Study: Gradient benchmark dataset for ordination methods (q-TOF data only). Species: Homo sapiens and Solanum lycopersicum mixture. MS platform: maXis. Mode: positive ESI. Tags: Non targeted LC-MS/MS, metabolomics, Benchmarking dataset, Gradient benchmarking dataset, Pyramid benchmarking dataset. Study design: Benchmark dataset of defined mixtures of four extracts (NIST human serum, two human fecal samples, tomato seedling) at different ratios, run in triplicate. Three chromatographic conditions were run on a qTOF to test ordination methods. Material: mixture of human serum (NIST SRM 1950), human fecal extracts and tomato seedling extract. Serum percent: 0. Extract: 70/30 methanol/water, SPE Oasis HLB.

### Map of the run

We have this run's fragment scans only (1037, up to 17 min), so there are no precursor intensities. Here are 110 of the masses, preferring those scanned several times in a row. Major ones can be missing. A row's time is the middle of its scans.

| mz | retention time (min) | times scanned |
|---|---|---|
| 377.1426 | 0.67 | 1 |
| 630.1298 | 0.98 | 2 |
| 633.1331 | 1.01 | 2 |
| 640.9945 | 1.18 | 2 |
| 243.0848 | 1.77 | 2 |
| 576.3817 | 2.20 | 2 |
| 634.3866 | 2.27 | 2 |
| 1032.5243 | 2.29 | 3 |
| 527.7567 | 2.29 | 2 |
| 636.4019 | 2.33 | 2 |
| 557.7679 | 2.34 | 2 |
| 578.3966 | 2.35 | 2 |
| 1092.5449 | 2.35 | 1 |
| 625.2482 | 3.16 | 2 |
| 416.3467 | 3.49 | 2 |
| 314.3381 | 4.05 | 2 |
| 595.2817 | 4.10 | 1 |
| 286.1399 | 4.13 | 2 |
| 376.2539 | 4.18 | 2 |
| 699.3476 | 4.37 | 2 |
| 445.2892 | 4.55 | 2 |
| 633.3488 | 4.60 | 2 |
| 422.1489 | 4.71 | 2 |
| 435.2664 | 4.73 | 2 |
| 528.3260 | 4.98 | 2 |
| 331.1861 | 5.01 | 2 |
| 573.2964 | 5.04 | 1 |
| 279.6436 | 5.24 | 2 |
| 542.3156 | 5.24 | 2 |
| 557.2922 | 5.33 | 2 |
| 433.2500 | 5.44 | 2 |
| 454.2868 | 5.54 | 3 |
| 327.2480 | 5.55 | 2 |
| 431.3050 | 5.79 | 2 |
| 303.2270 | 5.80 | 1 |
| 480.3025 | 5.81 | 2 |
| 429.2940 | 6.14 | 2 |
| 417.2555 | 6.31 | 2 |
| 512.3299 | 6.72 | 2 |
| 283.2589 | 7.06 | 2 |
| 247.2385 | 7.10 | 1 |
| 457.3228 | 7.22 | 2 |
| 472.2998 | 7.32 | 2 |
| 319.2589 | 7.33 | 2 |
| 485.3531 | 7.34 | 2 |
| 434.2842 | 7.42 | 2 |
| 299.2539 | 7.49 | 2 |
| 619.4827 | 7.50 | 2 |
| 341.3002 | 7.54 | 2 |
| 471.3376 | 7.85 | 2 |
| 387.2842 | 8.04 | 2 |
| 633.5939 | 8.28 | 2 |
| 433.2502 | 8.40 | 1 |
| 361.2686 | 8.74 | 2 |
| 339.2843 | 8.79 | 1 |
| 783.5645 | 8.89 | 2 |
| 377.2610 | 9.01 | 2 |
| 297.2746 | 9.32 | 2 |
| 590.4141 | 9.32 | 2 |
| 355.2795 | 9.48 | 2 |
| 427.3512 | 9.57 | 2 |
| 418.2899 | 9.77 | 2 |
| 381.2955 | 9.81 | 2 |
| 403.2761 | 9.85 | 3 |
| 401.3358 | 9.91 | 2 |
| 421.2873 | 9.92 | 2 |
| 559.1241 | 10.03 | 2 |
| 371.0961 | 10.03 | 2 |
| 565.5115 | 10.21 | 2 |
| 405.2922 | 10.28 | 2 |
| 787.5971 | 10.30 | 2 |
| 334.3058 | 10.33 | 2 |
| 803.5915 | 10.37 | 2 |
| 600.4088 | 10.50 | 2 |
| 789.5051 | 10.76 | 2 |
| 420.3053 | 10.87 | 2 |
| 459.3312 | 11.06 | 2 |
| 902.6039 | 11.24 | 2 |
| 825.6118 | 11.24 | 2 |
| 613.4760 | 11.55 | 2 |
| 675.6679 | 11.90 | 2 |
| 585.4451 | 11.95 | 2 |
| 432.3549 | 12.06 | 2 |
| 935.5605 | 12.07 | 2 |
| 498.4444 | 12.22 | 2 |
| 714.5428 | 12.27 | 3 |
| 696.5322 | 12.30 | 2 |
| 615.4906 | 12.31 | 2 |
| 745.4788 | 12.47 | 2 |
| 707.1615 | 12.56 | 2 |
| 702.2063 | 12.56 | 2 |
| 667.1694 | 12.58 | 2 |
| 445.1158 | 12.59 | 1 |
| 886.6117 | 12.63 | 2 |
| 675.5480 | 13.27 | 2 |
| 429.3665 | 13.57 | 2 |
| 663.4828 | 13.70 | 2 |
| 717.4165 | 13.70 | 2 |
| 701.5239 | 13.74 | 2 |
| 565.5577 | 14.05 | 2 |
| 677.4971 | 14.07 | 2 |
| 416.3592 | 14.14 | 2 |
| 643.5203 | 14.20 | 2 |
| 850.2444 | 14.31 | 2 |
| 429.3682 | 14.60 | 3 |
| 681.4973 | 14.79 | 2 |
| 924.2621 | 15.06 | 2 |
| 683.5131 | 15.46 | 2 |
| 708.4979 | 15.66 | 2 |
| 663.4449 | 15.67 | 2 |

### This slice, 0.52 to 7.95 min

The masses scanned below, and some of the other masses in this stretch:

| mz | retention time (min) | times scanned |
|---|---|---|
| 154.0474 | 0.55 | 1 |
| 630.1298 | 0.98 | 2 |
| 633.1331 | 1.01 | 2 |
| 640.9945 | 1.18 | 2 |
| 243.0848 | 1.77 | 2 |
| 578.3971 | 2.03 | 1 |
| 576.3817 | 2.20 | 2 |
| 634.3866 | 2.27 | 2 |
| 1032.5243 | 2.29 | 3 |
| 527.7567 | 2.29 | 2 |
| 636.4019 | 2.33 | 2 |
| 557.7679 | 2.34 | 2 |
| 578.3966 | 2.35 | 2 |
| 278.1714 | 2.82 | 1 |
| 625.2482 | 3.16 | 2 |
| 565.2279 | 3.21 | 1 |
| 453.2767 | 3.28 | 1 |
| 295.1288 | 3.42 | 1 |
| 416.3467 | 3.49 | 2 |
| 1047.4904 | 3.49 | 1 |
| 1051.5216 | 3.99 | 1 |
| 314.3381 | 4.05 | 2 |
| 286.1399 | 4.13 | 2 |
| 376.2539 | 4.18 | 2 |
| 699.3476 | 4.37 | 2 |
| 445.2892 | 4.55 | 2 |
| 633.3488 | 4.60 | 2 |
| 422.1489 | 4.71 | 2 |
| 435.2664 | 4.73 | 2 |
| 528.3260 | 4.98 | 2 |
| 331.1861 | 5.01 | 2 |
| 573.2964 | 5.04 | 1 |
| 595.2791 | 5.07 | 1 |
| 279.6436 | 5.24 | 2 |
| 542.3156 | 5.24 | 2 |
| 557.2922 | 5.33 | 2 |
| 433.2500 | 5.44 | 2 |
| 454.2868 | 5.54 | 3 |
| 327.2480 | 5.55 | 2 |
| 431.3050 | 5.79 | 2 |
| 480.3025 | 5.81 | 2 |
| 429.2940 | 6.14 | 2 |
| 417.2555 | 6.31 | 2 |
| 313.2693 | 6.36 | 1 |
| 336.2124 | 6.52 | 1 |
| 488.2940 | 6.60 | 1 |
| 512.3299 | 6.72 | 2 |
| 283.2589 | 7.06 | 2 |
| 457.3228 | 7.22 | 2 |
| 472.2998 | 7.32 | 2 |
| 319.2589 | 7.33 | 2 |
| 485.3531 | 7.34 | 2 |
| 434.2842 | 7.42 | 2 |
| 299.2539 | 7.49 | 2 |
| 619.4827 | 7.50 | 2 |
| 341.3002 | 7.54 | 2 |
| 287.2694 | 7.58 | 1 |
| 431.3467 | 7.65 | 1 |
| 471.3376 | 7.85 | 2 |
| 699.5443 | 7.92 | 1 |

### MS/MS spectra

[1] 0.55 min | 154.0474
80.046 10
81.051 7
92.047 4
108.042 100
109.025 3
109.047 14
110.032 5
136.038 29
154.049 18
C7H8NO3+; most likely C7H7NO3 as [M+H]+. No structure assigned.

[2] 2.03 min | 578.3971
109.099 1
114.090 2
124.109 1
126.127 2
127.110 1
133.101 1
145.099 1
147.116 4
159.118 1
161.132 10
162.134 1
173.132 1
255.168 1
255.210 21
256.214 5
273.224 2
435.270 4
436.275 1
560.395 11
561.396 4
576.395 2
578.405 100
[M+H]+ of C33H55NO7; a weak lead is CC1CCC2(NC1)OC1CC3C4CCC5CC(OC6OC(CO)C(O)C(O)C6O)CCC5(C)C4CCC3(C)C1C2C or something close to it.
Assigned peaks: 114.090 = C6H12NO+; 126.127 = C8H16N+; 147.116 = C11H15+; 159.118 = C12H15+; 161.132 = C12H17+; 173.132 = C13H17+; 255.210 = C19H27+; 273.224 = C19H29O+; 435.270 = C25H39O6+; 560.395 = C33H54NO6+ loss of H2O; 578.405 = C33H56NO7+ precursor
Ranked candidates for C33H55NO7 [M+H]+: CC1CCC2(NC1)OC1CC3C4CCC5CC(OC6OC(CO)C(O)C(O)C6O)CCC5(C)C4CCC3(C)C1C2C, p=41%; none of these, p=59%

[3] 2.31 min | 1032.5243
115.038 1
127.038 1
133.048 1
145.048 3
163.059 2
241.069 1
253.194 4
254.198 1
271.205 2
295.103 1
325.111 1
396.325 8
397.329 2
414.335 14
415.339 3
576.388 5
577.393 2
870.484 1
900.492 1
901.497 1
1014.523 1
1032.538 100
C50H82NO21+; most likely C50H81NO21 as [M+H]+. No structure assigned. Class: Steroids and steroid derivatives.
Assigned peaks: 115.038 = C5H7O3+; 127.038 = C6H7O3+; 133.048 = C5H9O4+; 145.048 = C6H9O4+; 163.059 = C6H11O5+; 241.069 = C11H13O6+; 253.194 = C19H25+; 271.205 = C19H27O+; 295.103 = C11H19O9+; 325.111 = C12H21O10+; 396.325 = C27H42NO+; 414.335 = C27H44NO2+; 576.388 = C33H54NO7+; 870.484 = C44H72NO16+; 900.492 = C45H74NO17+; 1014.523 = C50H80NO20+ loss of H2O; 1032.538 = C50H82NO21+ precursor
Ranked candidates for C50H81NO21 [M+H]+: Dehydrotomatine, CC1CCC2(NC1)OC1CC3C4CC=C5CC(OC6OC(CO)C(OC7OC(CO)C(O)C(OC8OCC(O)C(O)C8O)C7OC7OC(CO)C(O)C(O)C7O)C(O)C6O)CCC5(C)C4CCC3(C)C1C2C, p=29%; CC1CCC2(C)C(=NC1)OC1CC3C4CCC5CC(OC6OC(CO)C(OC7OC(CO)C(O)C(OC8OCC(O)C(O)C8O)C7OC7OC(CO)C(O)C(O)C7O)C(O)C6O)CCC5(C)C4CCC3(C)C12, p=9%; CC1CC(O)C2C(C)C3C(CC4C5CC=C6CC(OC7OC(CO)C(OC8OC(CO)C(O)C(OC9OCC(O)C(O)C9O)C8OC8OC(CO)C(O)C(O)C8O)C(O)C7O)CCC6(C)C5CCC43C)N2C1, p=6%; none of these, p=56%

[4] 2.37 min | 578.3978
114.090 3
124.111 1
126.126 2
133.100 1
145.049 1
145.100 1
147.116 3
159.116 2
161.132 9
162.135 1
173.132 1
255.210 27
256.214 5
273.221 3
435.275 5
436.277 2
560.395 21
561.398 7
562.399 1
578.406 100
[M+H]+ of C33H55NO7; a weak lead is CC1CCC2(NC1)OC1CC3C4CCC5CC(OC6OC(CO)C(O)C(O)C6O)CCC5(C)C4CCC3(C)C1C2C or something close to it.
Assigned peaks: 114.090 = C6H12NO+; 124.111 = C8H14N+; 126.126 = C8H16N+; 145.100 = C11H13+; 147.116 = C11H15+; 159.116 = C12H15+; 161.132 = C12H17+; 173.132 = C13H17+; 255.210 = C19H27+; 273.221 = C19H29O+; 435.275 = C25H39O6+; 560.395 = C33H54NO6+ loss of H2O; 578.406 = C33H56NO7+ precursor
Ranked candidates for C33H55NO7 [M+H]+: CC1CCC2(NC1)OC1CC3C4CCC5CC(OC6OC(CO)C(O)C(O)C6O)CCC5(C)C4CCC3(C)C1C2C, p=42%; none of these, p=58%

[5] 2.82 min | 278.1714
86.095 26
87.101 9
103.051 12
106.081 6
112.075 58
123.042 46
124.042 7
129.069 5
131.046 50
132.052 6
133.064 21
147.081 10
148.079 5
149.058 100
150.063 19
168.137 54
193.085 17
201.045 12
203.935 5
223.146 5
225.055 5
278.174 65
C16H24NO3+; most likely C16H23NO3 as [M+H]+. No structure assigned.
Assigned peaks: 86.095 = C5H12N+; 112.075 = C6H10NO+; 123.042 = C7H7O2+; 129.069 = C10H9+; 133.064 = C9H9O+; 147.081 = C10H11O+; 149.058 = C9H9O2+; 168.137 = C10H18NO+; 193.085 = C11H13O3+ loss of C5H11N; 278.174 = C16H24NO3+ precursor

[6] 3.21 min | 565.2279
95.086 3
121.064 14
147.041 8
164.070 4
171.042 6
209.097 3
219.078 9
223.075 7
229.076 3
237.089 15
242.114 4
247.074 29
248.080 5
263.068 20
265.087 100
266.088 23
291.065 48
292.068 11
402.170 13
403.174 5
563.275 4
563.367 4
[M+H]+ of C34H32N2O6; best candidate, uncertain: O=C(C=Cc1ccc2c(c1)C(C(=O)NCCc1ccc(O)cc1)C(c1ccc(O)cc1)O2)NCCc1ccc(O)cc1. This scan alone may not settle the call.
Assigned peaks: 121.064 = C8H9O+; 147.041 = C4H7N2O4+; 164.070 = C9H10NO2+; 171.042 = C6H7N2O4+; 223.075 = C15H11O2+; 265.087 = C17H13O3+; 291.065 = C18H11O4+; 402.170 = C25H24NO4+
Ranked candidates for C34H32N2O6 [M+H]+: O=C(C=Cc1ccc2c(c1)C(C(=O)NCCc1ccc(O)cc1)C(c1ccc(O)cc1)O2)NCCc1ccc(O)cc1, p=59%; none of these, p=41%

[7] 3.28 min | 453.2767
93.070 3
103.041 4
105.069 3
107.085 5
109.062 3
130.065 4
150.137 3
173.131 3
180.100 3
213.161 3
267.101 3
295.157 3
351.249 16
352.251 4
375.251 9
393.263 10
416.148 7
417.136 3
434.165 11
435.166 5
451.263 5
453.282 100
Ion formula probably C27H42KO3+. This ion alone may not settle the call.

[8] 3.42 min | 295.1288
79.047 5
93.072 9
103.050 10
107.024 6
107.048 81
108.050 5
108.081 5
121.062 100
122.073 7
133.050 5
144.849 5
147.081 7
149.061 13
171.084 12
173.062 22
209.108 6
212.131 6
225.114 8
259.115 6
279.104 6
Ion formula probably C14H19N2O5+.
Assigned peaks: 103.050 = C3H7N2O2+; 107.024 = C5H3N2O+; 107.048 = C7H7O+; 108.081 = C7H10N+; 121.062 = C3H9N2O3+; 133.050 = C5H9O4+; 147.081 = C10H11O+; 149.061 = C9H9O2+; 225.114 = C12H17O4+ loss of C2H2N2O

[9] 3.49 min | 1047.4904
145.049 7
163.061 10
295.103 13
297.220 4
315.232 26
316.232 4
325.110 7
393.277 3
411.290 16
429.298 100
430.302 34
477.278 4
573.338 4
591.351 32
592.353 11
C50H79O23+; most likely C50H78O23 as [M+H]+. No structure assigned.
Assigned peaks: 145.049 = C6H9O4+; 163.061 = C6H11O5+; 295.103 = C11H19O9+; 315.232 = C21H31O2+; 429.298 = C27H41O4+; 477.278 = C34H37O2+; 591.351 = C33H51O9+

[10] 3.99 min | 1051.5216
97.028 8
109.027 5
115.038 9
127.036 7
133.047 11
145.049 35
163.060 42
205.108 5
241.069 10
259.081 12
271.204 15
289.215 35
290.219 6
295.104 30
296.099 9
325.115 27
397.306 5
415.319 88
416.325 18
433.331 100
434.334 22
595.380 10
[M+H]+ of C50H82O23; a weak lead is Gitonin, CC1CCC2(OC1)OC1CC3C4CCC5CC(OC6OC(CO)C(OC7OC(CO)C(O)C(OC8OCC(O)C(O)C8O)C7OC7OC(CO)C(O)C(O)C7O)C(O)C6O)C(O)CC5(C)C4CCC3(C)C1C2C or something close to it. Class: Steroids and steroid derivatives.
Assigned peaks: 97.028 = C5H5O2+; 109.027 = C6H5O2+; 115.038 = C5H7O3+; 145.049 = C6H9O4+; 163.060 = C6H11O5+; 205.108 = C9H17O5+; 241.069 = C11H13O6+; 259.081 = C11H15O7+; 271.204 = C19H27O+; 289.215 = C19H29O2+; 295.104 = C11H19O9+; 325.115 = C12H21O10+; 397.306 = C27H41O2+; 415.319 = C27H43O3+; 433.331 = C27H45O4+; 595.380 = C33H55O9+
Ranked candidates for C50H82O23 [M+H]+: Gitonin, CC1CCC2(OC1)OC1CC3C4CCC5CC(OC6OC(CO)C(OC7OC(CO)C(O)C(OC8OCC(O)C(O)C8O)C7OC7OC(CO)C(O)C(O)C7O)C(O)C6O)C(O)CC5(C)C4CCC3(C)C1C2C, p=15%; none of these, p=85%

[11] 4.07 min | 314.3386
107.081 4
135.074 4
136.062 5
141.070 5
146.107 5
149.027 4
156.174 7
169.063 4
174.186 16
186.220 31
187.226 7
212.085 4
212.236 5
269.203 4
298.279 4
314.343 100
[M]+ of C20H44NO; a weak lead is decyl-(8-hydroxyoctyl)-dimethylazanium, CCCCCCCCCC[N+](C)(C)CCCCCCCCO or something close to it. This scan alone may not settle the call.
Assigned peaks: 156.174 = C10H22N+; 174.186 = C10H24NO+; 186.220 = C12H28N+; 212.236 = C14H30N+; 314.343 = C20H44NO+ precursor

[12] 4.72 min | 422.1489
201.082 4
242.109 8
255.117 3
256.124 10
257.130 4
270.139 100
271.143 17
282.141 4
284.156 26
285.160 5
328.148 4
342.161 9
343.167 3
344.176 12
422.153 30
[M+H]+ of C20H24FN3O4S; a weak lead is CC(C)c1nc(N(C)S(C)(=O)=O)nc(-c2ccc(F)cc2)c1C=CC1OCCO1 or something close to it.
Assigned peaks: 201.082 = C12H10FN2+; 242.109 = C14H13FN3+; 256.124 = C15H15FN3+; 270.139 = C16H17FN3+; 344.176 = C19H23FN3O2+ loss of CH2O2S; 422.153 = C20H25FN3O4S+ precursor

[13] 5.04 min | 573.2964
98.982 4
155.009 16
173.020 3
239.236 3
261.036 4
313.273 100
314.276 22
Likely the lipid LPI 16:0 (C25H49O12P, [M+H]+).
Assigned peaks: 155.009 = C3H8O5P+; 313.273 = C19H37O3+

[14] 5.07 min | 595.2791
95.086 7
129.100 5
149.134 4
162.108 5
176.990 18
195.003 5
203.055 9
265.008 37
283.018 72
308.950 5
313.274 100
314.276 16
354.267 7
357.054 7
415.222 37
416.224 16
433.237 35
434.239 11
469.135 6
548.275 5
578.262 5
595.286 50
Comes out with scan 13, and the two masses fit one molecule, C25H49O12P, as [M+H]+ there and [M+Na]+ here. Likely the lipid LPI 16:0 (C25H49O12P, [M+Na]+).
Assigned peaks: 95.086 = C7H11+; 149.134 = C11H17+; 195.003 = C3H9NaO6P+; 313.274 = C19H37O3+; 415.222 = C19H37NaO6P+; 595.286 = C25H49NaO12P+ precursor

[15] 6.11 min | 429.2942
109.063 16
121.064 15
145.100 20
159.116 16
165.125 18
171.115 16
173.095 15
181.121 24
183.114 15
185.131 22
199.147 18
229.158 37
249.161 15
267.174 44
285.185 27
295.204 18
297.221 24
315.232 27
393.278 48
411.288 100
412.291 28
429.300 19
C27H41O4+; most likely C27H40O4 as [M+H]+. No structure assigned.
Assigned peaks: 109.063 = C7H9O+; 121.064 = C8H9O+; 145.100 = C11H13+; 159.116 = C12H15+; 171.115 = C13H15+; 173.095 = C12H13O+; 181.121 = C11H17O2+; 185.131 = C14H17+; 199.147 = C15H19+; 229.158 = C16H21O+; 267.174 = C19H23O+; 285.185 = C19H25O2+; 295.204 = C21H27O+; 297.221 = C21H29O+; 315.232 = C21H31O2+; 393.278 = C27H37O2+ loss of 2 H2O; 411.288 = C27H39O3+ loss of H2O; 429.300 = C27H41O4+ precursor

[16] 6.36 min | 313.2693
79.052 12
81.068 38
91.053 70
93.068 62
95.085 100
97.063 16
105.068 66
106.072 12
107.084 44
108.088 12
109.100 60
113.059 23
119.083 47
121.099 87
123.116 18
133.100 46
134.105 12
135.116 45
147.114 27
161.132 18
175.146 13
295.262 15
C19H37O3+; most likely C19H36O3 as [M+H]+. No structure assigned.
Assigned peaks: 91.053 = C7H7+; 95.085 = C7H11+; 97.063 = C6H9O+; 105.068 = C8H9+; 107.084 = C8H11+; 109.100 = C8H13+; 113.059 = C6H9O2+; 121.099 = C9H13+; 123.116 = C9H15+; 133.100 = C10H13+; 135.116 = C10H15+; 161.132 = C12H17+; 295.262 = C19H35O2+ loss of H2O

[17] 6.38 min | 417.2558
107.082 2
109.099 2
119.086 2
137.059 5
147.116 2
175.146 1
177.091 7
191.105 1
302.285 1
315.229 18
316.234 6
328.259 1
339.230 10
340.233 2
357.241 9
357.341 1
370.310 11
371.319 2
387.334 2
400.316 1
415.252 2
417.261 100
Ion formula probably C23H38NaO5+.
Assigned peaks: 119.086 = C9H11+; 137.059 = C8H9O2+; 177.091 = C11H13O2+; 357.241 = C21H34NaO3+ loss of C2H4O2; 417.261 = C23H38NaO5+ precursor

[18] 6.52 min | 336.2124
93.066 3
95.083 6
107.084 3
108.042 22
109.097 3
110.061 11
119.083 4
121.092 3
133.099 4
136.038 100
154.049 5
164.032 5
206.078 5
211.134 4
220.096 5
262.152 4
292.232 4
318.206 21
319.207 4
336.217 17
[M+H]+ of C19H29NO4; a weak lead is 5-(dodecanoylamino)-2-hydroxybenzoic acid, CCCCCCCCCCCC(=O)Nc1ccc(O)c(C(=O)O)c1 or something close to it.
Assigned peaks: 110.061 = C6H8NO+; 136.038 = C7H6NO2+; 154.049 = C7H8NO3+; 164.032 = C8H6NO3+; 220.096 = C12H14NO3+; 318.206 = C19H28NO3+ loss of H2O; 336.217 = C19H30NO4+ precursor

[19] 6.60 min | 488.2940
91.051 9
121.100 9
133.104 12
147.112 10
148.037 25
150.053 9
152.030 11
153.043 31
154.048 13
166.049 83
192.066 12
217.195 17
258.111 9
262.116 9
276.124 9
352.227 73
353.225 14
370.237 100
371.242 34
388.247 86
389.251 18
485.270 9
C28H42NO6+; most likely C28H41NO6 as [M+H]+. No structure assigned.
Assigned peaks: 121.100 = C9H13+; 166.049 = C8H8NO3+; 192.066 = C10H10NO3+; 217.195 = C16H25+; 258.111 = C15H16NO3+; 276.124 = C15H18NO4+; 352.227 = C23H30NO2+; 353.225 = C27H29+; 370.237 = C23H32NO3+; 388.247 = C23H34NO4+

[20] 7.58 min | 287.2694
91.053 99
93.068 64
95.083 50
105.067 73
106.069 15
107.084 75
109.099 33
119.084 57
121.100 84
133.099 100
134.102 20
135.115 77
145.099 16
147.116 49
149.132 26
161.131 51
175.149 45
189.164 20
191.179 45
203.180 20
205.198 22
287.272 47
Composition C21H35+; not identified further.
Assigned peaks: 91.053 = C7H7+; 93.068 = C7H9+; 107.084 = C8H11+; 109.099 = C8H13+; 119.084 = C9H11+; 121.100 = C9H13+; 135.115 = C10H15+; 147.116 = C11H15+; 149.132 = C11H17+; 161.131 = C12H17+; 175.149 = C13H19+; 189.164 = C14H21+ loss of C7H14; 191.179 = C14H23+ loss of C7H12; 203.180 = C15H23+ loss of C6H12; 287.272 = C21H35+ precursor

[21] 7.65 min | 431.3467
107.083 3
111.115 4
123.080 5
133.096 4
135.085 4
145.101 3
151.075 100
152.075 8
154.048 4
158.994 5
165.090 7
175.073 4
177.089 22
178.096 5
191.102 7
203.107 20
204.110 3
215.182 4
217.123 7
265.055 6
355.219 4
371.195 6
Ion formula probably C28H47O3+.
Assigned peaks: 123.080 = C8H11O+; 151.075 = C9H11O2+; 165.090 = C10H13O2+; 175.073 = C11H11O2+; 177.089 = C11H13O2+; 203.107 = C13H15O2+; 217.123 = C14H17O2+

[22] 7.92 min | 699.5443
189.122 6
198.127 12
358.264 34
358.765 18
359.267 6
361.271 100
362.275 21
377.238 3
Ion formula probably C42H76NaO6+.

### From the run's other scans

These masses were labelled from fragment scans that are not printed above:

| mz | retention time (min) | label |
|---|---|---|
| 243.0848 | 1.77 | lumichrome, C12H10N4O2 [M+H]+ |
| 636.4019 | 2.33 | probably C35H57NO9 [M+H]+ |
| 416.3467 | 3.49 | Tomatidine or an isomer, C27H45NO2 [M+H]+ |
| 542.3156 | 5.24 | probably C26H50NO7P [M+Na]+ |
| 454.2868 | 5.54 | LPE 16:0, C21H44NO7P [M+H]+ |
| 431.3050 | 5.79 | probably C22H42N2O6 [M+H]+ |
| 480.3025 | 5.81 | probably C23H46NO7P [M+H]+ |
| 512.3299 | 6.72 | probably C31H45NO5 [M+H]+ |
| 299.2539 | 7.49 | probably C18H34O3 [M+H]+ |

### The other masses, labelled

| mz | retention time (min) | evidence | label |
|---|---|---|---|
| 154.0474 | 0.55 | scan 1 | probably C7H7NO3 [M+H]+ |
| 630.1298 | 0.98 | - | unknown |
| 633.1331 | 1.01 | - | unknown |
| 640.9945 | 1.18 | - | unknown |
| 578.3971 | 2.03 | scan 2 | tentatively CC1CCC2(NC1)OC1CC3C4CCC5CC(OC6OC(CO)C(O)C(O)C6O)CCC5(C)C4CCC3(C)C1C2C or an isomer, C33H55NO7 [M+H]+ |
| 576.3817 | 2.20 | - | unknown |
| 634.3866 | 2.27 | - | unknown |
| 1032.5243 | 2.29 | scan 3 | probably C50H81NO21 [M+H]+ |
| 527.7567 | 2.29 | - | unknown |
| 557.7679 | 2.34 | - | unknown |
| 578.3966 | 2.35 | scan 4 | tentatively CC1CCC2(NC1)OC1CC3C4CCC5CC(OC6OC(CO)C(O)C(O)C6O)CCC5(C)C4CCC3(C)C1C2C or an isomer, C33H55NO7 [M+H]+ |
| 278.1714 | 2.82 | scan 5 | probably C16H23NO3 [M+H]+ |
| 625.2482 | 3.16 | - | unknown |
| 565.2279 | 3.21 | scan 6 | tentatively O=C(C=Cc1ccc2c(c1)C(C(=O)NCCc1ccc(O)cc1)C(c1ccc(O)cc1)O2)NCCc1ccc(O)cc1, C34H32N2O6 [M+H]+ |
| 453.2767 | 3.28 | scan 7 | tentatively C27H42KO3+ |
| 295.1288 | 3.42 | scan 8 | tentatively C14H19N2O5+ |
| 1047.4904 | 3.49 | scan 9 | probably C50H78O23 [M+H]+ |
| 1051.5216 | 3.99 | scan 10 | tentatively Gitonin or an isomer, C50H82O23 [M+H]+ |
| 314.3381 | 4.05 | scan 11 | tentatively decyl-(8-hydroxyoctyl)-dimethylazanium or an isomer, C20H44NO [M]+, usually a lab contaminant |
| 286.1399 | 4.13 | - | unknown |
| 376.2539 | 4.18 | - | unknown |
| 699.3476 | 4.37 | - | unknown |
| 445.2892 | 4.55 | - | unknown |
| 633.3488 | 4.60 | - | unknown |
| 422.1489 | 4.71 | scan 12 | tentatively CC(C)c1nc(N(C)S(C)(=O)=O)nc(-c2ccc(F)cc2)c1C=CC1OCCO1 or an isomer, C20H24FN3O4S [M+H]+ |
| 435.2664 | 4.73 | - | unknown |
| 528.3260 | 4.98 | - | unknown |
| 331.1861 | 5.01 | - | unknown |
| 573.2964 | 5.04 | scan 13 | likely LPI 16:0, C25H49O12P [M+H]+ |
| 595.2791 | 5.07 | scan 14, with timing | probably [M+Na]+ of the molecule that gives 573.2964 (likely LPI 16:0) |
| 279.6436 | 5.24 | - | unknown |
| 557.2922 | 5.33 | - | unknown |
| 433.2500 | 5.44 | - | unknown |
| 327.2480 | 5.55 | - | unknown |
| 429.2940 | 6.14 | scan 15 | probably C27H40O4 [M+H]+ |
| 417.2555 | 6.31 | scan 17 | tentatively C23H38NaO5+ |
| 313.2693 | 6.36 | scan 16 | probably C19H36O3 [M+H]+ |
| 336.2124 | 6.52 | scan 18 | tentatively 5-(dodecanoylamino)-2-hydroxybenzoic acid or an isomer, C19H29NO4 [M+H]+ |
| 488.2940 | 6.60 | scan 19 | probably C28H41NO6 [M+H]+ |
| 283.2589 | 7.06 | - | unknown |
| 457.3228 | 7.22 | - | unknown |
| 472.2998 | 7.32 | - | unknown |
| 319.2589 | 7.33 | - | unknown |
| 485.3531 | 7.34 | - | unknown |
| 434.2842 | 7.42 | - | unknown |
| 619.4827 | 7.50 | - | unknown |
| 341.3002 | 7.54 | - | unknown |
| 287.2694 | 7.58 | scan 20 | C21H35+ |
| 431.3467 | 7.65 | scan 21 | tentatively C28H47O3+ |
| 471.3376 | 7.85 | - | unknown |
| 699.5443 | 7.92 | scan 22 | tentatively C42H76NaO6+ |

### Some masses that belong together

- At 5.04 min, 2 masses probably come from one molecule, likely LPI 16:0 (C25H49O12P): 573.2964 [M+H]+ and 595.2791 [M+Na]+.